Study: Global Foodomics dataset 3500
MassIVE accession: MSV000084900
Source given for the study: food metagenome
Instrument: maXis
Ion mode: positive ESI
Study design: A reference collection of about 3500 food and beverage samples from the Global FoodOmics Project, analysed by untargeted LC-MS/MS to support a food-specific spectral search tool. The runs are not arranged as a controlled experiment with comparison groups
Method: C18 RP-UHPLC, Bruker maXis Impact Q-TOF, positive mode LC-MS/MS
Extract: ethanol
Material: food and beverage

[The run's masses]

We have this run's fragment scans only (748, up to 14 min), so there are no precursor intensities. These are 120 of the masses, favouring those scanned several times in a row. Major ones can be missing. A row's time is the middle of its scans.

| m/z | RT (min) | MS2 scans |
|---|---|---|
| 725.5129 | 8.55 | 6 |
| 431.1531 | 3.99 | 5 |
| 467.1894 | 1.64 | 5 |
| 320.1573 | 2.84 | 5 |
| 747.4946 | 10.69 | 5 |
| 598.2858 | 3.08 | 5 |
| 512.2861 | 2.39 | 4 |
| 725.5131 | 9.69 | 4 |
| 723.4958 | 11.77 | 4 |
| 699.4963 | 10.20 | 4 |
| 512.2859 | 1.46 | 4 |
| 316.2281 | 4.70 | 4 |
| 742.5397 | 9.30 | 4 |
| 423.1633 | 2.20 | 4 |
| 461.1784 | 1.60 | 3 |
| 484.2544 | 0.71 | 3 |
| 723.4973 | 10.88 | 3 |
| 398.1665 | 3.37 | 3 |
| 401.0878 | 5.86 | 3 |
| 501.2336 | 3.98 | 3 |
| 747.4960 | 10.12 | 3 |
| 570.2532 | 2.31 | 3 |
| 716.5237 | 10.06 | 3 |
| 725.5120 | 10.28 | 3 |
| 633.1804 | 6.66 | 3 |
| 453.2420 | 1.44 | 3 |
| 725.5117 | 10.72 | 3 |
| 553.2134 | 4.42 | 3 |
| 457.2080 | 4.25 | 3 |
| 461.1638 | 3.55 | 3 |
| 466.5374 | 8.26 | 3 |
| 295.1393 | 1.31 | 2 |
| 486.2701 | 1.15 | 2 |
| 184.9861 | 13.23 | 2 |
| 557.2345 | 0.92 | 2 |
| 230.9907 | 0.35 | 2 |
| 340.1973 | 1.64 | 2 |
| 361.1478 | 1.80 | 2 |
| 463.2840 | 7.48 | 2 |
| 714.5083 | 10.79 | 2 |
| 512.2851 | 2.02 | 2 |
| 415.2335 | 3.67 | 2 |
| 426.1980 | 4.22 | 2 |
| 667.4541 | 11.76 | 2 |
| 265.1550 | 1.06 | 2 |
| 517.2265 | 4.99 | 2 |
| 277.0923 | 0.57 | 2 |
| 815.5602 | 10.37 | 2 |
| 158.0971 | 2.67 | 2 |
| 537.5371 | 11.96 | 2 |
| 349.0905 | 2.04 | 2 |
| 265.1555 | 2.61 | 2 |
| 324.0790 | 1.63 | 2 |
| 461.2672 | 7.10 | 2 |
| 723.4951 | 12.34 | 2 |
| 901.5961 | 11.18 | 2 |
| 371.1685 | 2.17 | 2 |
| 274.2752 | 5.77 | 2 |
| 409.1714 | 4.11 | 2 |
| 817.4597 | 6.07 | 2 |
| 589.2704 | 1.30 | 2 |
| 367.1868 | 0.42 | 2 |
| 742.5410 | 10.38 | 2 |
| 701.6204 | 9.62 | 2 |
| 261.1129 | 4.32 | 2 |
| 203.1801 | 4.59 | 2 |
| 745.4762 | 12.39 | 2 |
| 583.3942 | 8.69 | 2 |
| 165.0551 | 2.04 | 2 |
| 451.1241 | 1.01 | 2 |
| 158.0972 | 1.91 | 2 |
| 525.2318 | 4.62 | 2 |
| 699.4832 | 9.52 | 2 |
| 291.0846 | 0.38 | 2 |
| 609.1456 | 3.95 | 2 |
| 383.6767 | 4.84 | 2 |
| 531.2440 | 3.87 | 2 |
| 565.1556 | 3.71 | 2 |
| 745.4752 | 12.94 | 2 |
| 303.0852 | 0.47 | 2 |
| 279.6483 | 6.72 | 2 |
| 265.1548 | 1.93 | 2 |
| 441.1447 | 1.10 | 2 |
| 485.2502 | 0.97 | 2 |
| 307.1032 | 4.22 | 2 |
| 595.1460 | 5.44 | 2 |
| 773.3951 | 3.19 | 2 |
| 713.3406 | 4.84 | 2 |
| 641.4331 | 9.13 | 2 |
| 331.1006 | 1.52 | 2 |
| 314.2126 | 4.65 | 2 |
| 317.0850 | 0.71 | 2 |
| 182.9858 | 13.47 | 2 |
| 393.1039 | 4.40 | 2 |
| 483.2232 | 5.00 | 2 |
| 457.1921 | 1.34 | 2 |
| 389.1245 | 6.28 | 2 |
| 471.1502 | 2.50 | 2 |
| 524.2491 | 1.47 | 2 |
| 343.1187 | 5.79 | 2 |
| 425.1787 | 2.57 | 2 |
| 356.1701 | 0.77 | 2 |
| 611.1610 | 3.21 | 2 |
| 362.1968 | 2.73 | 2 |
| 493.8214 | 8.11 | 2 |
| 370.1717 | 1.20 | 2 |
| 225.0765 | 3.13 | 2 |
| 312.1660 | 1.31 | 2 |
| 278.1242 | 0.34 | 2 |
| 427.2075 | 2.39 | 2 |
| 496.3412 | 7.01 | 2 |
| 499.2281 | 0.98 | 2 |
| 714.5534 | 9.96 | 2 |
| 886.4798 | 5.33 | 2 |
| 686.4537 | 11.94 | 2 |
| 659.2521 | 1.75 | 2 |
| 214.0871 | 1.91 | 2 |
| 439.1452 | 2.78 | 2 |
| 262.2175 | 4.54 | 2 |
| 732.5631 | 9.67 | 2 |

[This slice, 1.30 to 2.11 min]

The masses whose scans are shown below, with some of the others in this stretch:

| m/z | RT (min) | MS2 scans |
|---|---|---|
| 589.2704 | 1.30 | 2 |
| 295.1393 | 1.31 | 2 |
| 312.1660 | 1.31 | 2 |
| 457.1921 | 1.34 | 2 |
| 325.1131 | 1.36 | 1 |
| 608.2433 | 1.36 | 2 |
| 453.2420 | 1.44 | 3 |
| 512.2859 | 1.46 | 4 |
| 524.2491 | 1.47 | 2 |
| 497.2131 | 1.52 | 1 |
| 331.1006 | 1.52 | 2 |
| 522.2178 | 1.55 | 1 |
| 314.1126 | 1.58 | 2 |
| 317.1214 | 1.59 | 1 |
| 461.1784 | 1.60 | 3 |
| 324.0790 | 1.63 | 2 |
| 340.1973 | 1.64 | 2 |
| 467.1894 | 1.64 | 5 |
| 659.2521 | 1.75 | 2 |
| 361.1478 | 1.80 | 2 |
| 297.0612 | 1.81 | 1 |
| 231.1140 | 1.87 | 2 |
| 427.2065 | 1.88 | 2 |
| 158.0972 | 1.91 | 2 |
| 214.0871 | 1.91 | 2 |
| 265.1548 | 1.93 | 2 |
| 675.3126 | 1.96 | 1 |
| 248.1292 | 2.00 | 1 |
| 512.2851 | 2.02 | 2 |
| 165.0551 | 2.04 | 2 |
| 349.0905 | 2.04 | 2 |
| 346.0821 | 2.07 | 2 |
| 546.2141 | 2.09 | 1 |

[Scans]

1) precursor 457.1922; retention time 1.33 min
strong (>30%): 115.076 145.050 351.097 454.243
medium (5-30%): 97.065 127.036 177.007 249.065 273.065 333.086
Small ions: 115.076 C6H11O2+.

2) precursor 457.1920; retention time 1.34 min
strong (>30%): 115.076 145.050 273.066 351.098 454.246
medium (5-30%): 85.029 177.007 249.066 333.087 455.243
Small ions: 115.076 C6H11O2+, 85.029 C4H5O2+.

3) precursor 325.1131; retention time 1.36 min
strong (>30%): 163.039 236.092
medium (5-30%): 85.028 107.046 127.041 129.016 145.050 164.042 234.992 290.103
Losses from the precursor: C6H12O6 to 145.050. Small ions: 85.028 C4H5O2+.

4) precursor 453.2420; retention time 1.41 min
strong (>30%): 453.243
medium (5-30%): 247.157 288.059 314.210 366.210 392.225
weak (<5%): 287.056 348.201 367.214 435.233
Losses from the precursor: H2O to 435.233. Candidate ion formulas, none certain: C23H37N2O5S+, score 0.25.

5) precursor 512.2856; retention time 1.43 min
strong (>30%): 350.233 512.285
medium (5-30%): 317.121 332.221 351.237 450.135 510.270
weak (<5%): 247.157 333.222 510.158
Ion C26H42NO9+, likely [M+H]+ of C26H41NO9; structure open. Confidence 0.76.
Peak assignments:
- 512.285 = precursor
- 350.233 = C20H32NO4+
- 333.222 = C24H29O+
- 332.221 = C20H30NO3+

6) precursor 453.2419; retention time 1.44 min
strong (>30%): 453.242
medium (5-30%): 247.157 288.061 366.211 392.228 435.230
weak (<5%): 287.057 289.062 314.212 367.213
Losses from the precursor: H2O to 435.230.

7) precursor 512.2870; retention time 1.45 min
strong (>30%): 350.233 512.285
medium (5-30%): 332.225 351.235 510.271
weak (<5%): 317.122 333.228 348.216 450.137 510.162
Ion C26H42NO9+, likely [M+H]+ of C26H41NO9; structure open. Confidence 0.77.
Peak assignments:
- 512.285 = precursor
- 350.233 = C20H32NO4+
- 332.225 = C20H30NO3+

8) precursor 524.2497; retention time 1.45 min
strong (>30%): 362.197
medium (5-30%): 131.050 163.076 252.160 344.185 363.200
Ion C26H38NO10+, likely [M+H]+ of C26H37NO10; structure open. Confidence 0.84.
Peak assignments:
- 362.197 = C20H28NO5+
- 252.160 = C14H22NO3+
- 163.076 = C10H11O2+
- 131.050 = C9H7O+

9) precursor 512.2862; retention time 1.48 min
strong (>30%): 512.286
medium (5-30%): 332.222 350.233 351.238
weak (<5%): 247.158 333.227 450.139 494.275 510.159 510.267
Ion C26H42NO9+, likely [M+H]+ of C26H41NO9; structure open. Confidence 0.79.
Peak assignments:
- 512.286 = precursor
- 494.275 = C26H40NO8+ (loss of H2O)
- 350.233 = C20H32NO4+
- 332.222 = C20H30NO3+

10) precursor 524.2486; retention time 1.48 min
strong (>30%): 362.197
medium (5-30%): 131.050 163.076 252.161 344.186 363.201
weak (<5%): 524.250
Ion C26H38NO10+, likely [M+H]+ of C26H37NO10; structure open. Confidence 0.84.
Peak assignments:
- 524.250 = precursor
- 362.197 = C20H28NO5+
- 344.186 = C20H26NO4+
- 252.161 = C14H22NO3+
- 163.076 = C10H11O2+
- 131.050 = C9H7O+

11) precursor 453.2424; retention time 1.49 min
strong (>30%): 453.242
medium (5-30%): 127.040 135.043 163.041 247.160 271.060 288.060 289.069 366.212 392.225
Small ions: 127.040 C6H7O3+.

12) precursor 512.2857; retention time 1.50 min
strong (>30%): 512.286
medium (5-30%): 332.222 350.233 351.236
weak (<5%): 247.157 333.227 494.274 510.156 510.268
Ion C26H42NO9+, likely [M+H]+ of C26H41NO9; structure open. Confidence 0.80.
Peak assignments:
- 512.286 = precursor
- 350.233 = C20H32NO4+
- 332.222 = C20H30NO3+

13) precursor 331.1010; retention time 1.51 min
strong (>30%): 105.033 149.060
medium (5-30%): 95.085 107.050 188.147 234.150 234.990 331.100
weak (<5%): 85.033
Small ions: 107.050 C7H7O+, 95.085 C7H11+.

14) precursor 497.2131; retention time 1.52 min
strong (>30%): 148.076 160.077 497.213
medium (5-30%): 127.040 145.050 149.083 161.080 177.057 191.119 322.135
Ion C23H33N2O10+, likely [M+H]+ of C23H32N2O10; structure open. Confidence 0.98. Class: Saccharolipids.
Peak assignments:
- 497.213 = precursor
- 191.119 = C11H15N2O+
- 160.077 = C10H10NO+
- 148.076 = C9H10NO+
- 145.050 = C6H9O4+
- 127.040 = C6H7O3+
Structure candidates for C23H32N2O10 [M+H]+, most likely first:
- CNCCc1c[nH]c2ccc(OC3OC(COC(=O)CC(C)(O)CC(=O)O)C(O)C(O)C3O)cc12 (in silico): 0.18
- other: 0.82

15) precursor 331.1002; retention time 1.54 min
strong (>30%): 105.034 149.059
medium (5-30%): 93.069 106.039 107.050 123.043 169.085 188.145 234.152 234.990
Small ions: 107.050 C7H7O+, 93.069 C7H9+.

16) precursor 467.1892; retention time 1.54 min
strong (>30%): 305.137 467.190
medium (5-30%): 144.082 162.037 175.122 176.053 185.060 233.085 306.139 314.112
Ion C21H32NaO10+, likely [M+Na]+ of C21H32O10; structure open. A better scan would help confirm this. Confidence 0.82.
Peak assignments:
- 467.190 = precursor
- 305.137 = C15H22NaO5+
- 185.060 = C12H9O2+

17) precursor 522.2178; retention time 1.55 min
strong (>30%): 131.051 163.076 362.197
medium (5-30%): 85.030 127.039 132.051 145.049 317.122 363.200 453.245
Ion formula probably C22H36NO13+.

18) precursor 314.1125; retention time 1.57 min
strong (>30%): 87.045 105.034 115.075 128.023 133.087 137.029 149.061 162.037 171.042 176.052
Ion C14H17N3NaO4+, likely [M+Na]+ of C14H17N3O4; structure open. This ion alone may not settle the call. Confidence 0.78.
Peak assignments:
- 171.042 = C9H8NaO2+
- 149.061 = C9H9O2+
- 128.023 = C5H3N3Na+
- 115.075 = C6H11O2+
- 105.034 = C7H5O+
- 87.045 = C4H7O2+

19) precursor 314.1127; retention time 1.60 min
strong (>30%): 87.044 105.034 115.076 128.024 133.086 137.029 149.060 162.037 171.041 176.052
Ion formula probably C14H17N3NaO4+. This ion alone may not settle the call. Confidence 0.72.
Peak assignments:
- 149.060 = C9H9O2+
- 115.076 = C6H11O2+
- 105.034 = C7H5O+
- 87.044 = C4H7O2+

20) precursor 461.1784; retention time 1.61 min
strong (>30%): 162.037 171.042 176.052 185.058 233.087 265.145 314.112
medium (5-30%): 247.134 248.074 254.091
Not annotated.

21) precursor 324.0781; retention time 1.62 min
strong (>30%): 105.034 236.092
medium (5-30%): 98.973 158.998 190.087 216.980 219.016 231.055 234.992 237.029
Likely calcium adduct ion: CaC10H22NO6S+. Confidence 0.51.

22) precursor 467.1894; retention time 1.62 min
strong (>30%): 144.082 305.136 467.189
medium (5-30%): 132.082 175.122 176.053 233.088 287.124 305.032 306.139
The ion is C21H32NaO10+. A better scan would help confirm this.

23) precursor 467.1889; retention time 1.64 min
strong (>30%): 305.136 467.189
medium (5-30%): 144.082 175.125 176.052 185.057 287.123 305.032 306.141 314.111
Ion C21H32NaO10+, likely [M+Na]+ of C21H32O10; structure open. A better scan would help confirm this. Confidence 0.87.
Peak assignments:
- 467.189 = precursor
- 305.136 = C15H22NaO5+
- 185.057 = C10H10NaO2+

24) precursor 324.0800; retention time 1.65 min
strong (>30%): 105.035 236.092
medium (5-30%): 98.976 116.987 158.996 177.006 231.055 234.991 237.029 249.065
Likely calcium adduct ion: CaC10H22NO6S+. Confidence 0.51.

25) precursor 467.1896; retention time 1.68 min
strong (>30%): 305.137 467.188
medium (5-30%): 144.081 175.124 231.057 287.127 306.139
The ion is C21H32NaO10+. A better scan would help confirm this. Confidence 0.92.
Peak assignments:
- 467.188 = precursor
- 305.137 = C15H22NaO5+
- 287.127 = C15H20NaO4+

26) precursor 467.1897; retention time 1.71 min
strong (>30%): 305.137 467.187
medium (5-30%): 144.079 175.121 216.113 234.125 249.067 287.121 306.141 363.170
The ion is C21H32NaO10+. A better scan would help confirm this. Confidence 0.94.
Peak assignments:
- 467.187 = precursor
- 305.137 = C15H22NaO5+

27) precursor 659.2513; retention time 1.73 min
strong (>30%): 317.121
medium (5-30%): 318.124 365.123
Ion C28H44NaO16+, likely [M+Na]+ of C28H44O16; structure open. Confidence 0.80.
Peak assignments:
- 317.121 = C12H22NaO8+

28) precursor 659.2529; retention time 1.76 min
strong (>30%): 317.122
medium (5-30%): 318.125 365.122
Ion C28H44NaO16+, likely [M+Na]+ of C28H44O16; structure open. Confidence 0.80.
Peak assignments:
- 365.122 = C16H22NaO8+
- 317.122 = C12H22NaO8+

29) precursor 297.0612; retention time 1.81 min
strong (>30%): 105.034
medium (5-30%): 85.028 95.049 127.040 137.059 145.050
Formula C13H12O8 ([M+H]+), rings plus double bonds: 8. No structure assigned.
Peak assignments:
- 145.050 = C6H9O4+
- 137.059 = C8H9O2+
- 127.040 = C6H7O3+
- 105.034 = C7H5O+
- 95.049 = C6H7O+
- 85.028 = C4H5O2+

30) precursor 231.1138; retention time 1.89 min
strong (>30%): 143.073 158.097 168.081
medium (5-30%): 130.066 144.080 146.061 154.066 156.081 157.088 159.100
[M+H]+ of Tetrahydroharman-3-carboxylic acid (C13H14N2O2); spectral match. CC1NC(C(=O)O)Cc2c1[nH]c1ccccc21 Isomers are not excluded. Compound class: Alkaloids and derivatives > Harmala alkaloids.
Peak assignments:
- 168.081 = C12H10N+ (loss of CH5NO2)
- 158.097 = C11H12N+ (loss of C2H3NO2)
- 156.081 = C11H10N+ (loss of C2H5NO2)
- 154.066 = C11H8N+ (loss of C2H7NO2)
- 146.061 = C9H8NO+ (loss of C4H7NO)
- 143.073 = C10H9N+•
- 130.066 = C9H8N+ indolylmethyl (quinolinium)

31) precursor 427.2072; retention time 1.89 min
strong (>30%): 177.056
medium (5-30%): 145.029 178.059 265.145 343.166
Ion C20H31N2O8+, likely [M+H]+ of C20H30N2O8; structure open. Confidence 0.94. Class: Cinnamic acids and derivatives.
Peak assignments:
- 343.166 = C19H23N2O4+
- 265.145 = C15H21O4+
- 177.056 = C10H9O3+
- 145.029 = C9H5O2+
Structure candidates for C20H30N2O8 [M+H]+, most likely first:
- COc1cc(C=CC(=O)NCCCCNCC(=O)C(O)C(O)C(O)CO)ccc1O (in silico): 0.21
- other: 0.79

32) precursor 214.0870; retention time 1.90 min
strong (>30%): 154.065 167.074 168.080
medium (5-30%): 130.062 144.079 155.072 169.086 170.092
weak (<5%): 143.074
Elutes with scan 30, and the two masses fit one molecule, C13H14N2O2, as [M+H]+ there and [M+H-NH3]+ here. So this ion is probably C13H12NO2+.
Peak assignments:
- 168.080 = C12H10N+ (loss of CH2O2)
- 167.074 = C12H9N+•
- 154.065 = C11H8N+ (loss of C2H4O2)

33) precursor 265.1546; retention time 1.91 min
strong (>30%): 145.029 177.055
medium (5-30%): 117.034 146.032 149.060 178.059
[M+H]+ of Feruloylputrescine (C14H20N2O3); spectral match. COc1cc(C=CC(=O)NCCCCN)ccc1O Regioisomers cannot be ruled out by MS2. Compound class: Cinnamic acids and derivatives.
Peak assignments:
- 177.055 = C10H9O3+ feruloyl acylium
- 149.060 = C9H9O2+
- 145.029 = C9H5O2+
- 117.034 = C8H5O+

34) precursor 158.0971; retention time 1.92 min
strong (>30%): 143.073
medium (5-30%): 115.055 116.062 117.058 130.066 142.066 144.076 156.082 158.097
The ion is C11H12N+. Possibly formed in the source. Confidence 1.00.
Peak assignments:
- 158.097 = precursor
- 143.073 = C10H9N+•
- 142.066 = C10H8N+ (loss of CH4)
- 130.066 = C9H8N+ (loss of C2H4)
- 117.058 = C8H7N+•
- 115.055 = C9H7+ (loss of C2H5N)

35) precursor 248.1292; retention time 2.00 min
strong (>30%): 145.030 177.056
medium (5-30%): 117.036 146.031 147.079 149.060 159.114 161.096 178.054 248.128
Ion formula probably C14H18NO3+. The call may need more than this one scan.

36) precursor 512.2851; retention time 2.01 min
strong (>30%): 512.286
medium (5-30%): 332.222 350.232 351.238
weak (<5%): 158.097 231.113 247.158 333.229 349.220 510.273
Ion C26H42NO9+, likely [M+H]+ of C26H41NO9; structure open. Confidence 0.78.
Peak assignments:
- 512.286 = precursor
- 350.232 = C20H32NO4+
- 333.229 = C17H33O6+
- 332.222 = C20H30NO3+
- 158.097 = C11H12N+

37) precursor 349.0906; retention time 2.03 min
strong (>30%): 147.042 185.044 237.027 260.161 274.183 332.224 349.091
The ion is C15H18NaO8+.

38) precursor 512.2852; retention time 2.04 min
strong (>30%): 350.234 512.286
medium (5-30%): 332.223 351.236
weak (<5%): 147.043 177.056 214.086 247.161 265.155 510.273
Ion C26H42NO9+, likely [M+H]+ of C26H41NO9; structure open. Confidence 0.78.
Peak assignments:
- 512.286 = precursor
- 350.234 = C20H32NO4+
- 332.223 = C20H30NO3+
- 177.056 = C10H9O3+

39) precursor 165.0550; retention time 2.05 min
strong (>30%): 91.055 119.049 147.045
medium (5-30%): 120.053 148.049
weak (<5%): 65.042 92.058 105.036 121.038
The ion is C9H9O3+. Confidence 1.00. Class: Cinnamic acids and derivatives.
Peak assignments:
- 147.045 = C9H7O2+ (loss of H2O)
- 119.049 = C8H7O+ (loss of CH2O2)
- 91.055 = C7H7+ (loss of C2H2O3)

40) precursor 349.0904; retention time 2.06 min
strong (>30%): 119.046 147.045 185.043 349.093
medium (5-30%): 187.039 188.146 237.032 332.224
[M+Na]+ of C15H18O8; a weak lead is Coumaroyl Hexoside, O=C(C=Cc1ccc(O)cc1)OC1OC(CO)C(O)C(O)C1O or something close to it. Confidence 0.61.
Peak assignments:
- 349.093 = precursor
- 185.043 = C6H10NaO5+
- 147.045 = C9H7O2+
- 119.046 = C6H8NaO+
Structure candidates for C15H18O8 [M+Na]+, most likely first:
- Coumaroyl Hexoside, O=C(C=Cc1ccc(O)cc1)OC1OC(CO)C(O)C(O)C1O: 0.28
- O=C(O)C=Cc1ccc(OC2OC(CO)C(O)C(O)C2O)cc1: 0.04
- other: 0.68

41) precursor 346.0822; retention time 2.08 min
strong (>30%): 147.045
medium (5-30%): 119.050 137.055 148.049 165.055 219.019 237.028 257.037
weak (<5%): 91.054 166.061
Unknown.

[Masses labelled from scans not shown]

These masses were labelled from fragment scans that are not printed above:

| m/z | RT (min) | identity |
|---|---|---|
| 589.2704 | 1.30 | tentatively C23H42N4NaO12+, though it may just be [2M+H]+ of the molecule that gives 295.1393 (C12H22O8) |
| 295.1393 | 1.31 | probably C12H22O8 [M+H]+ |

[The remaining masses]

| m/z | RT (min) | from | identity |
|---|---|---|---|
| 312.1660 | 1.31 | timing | probably [M+NH4]+ of the molecule that gives 295.1393 (C12H22O8) |
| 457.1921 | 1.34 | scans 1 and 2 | unlabelled |
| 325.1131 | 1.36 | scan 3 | unlabelled |
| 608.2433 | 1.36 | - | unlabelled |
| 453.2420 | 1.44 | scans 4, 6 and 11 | unlabelled |
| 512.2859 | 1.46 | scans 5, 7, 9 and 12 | probably C26H41NO9 [M+H]+ |
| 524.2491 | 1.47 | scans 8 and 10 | probably C26H37NO10 [M+H]+ |
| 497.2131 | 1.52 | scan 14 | probably C23H32N2O10 [M+H]+ |
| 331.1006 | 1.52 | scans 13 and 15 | unlabelled |
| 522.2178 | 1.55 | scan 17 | tentatively C22H36NO13+ |
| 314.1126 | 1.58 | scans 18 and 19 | probably C14H17N3O4 [M+Na]+ |
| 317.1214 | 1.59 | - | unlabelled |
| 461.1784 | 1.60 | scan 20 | unlabelled |
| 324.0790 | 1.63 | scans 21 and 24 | probably a calcium adduct ion |
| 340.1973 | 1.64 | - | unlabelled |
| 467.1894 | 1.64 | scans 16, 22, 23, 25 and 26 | probably C21H32O10 [M+Na]+ |
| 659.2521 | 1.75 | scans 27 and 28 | probably C28H44O16 [M+Na]+ |
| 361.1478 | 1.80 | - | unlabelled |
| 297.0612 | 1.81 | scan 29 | probably C13H12O8 [M+H]+ |
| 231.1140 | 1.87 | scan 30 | putatively Tetrahydroharman-3-carboxylic acid, C13H14N2O2 [M+H]+ |
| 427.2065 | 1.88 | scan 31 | probably C20H30N2O8 [M+H]+ |
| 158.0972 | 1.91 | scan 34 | C11H12N+ |
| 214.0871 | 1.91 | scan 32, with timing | probably [M+H-NH3]+ of the molecule that gives 231.1140 (putatively Tetrahydroharman-3-carboxylic acid) |
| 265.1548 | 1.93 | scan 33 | putatively Feruloylputrescine, C14H20N2O3 [M+H]+ |
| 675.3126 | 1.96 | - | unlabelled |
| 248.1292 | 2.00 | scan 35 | tentatively C14H18NO3+ |
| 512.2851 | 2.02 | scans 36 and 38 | probably C26H41NO9 [M+H]+ |
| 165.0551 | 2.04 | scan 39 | C9H9O3+ |
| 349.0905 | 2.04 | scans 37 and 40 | tentatively Coumaroyl Hexoside or an isomer, C15H18O8 [M+Na]+ |
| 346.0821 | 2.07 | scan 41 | unlabelled |
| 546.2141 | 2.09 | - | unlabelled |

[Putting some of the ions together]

- At 1.31 min, 2 masses probably come from one molecule, C12H22O8: 295.1393 [M+H]+ and 312.1660 [M+NH4]+.
- At 1.87 min, 2 masses probably come from one molecule, putatively Tetrahydroharman-3-carboxylic acid (C13H14N2O2): 231.1140 [M+H]+ and 214.0871 [M+H-NH3]+.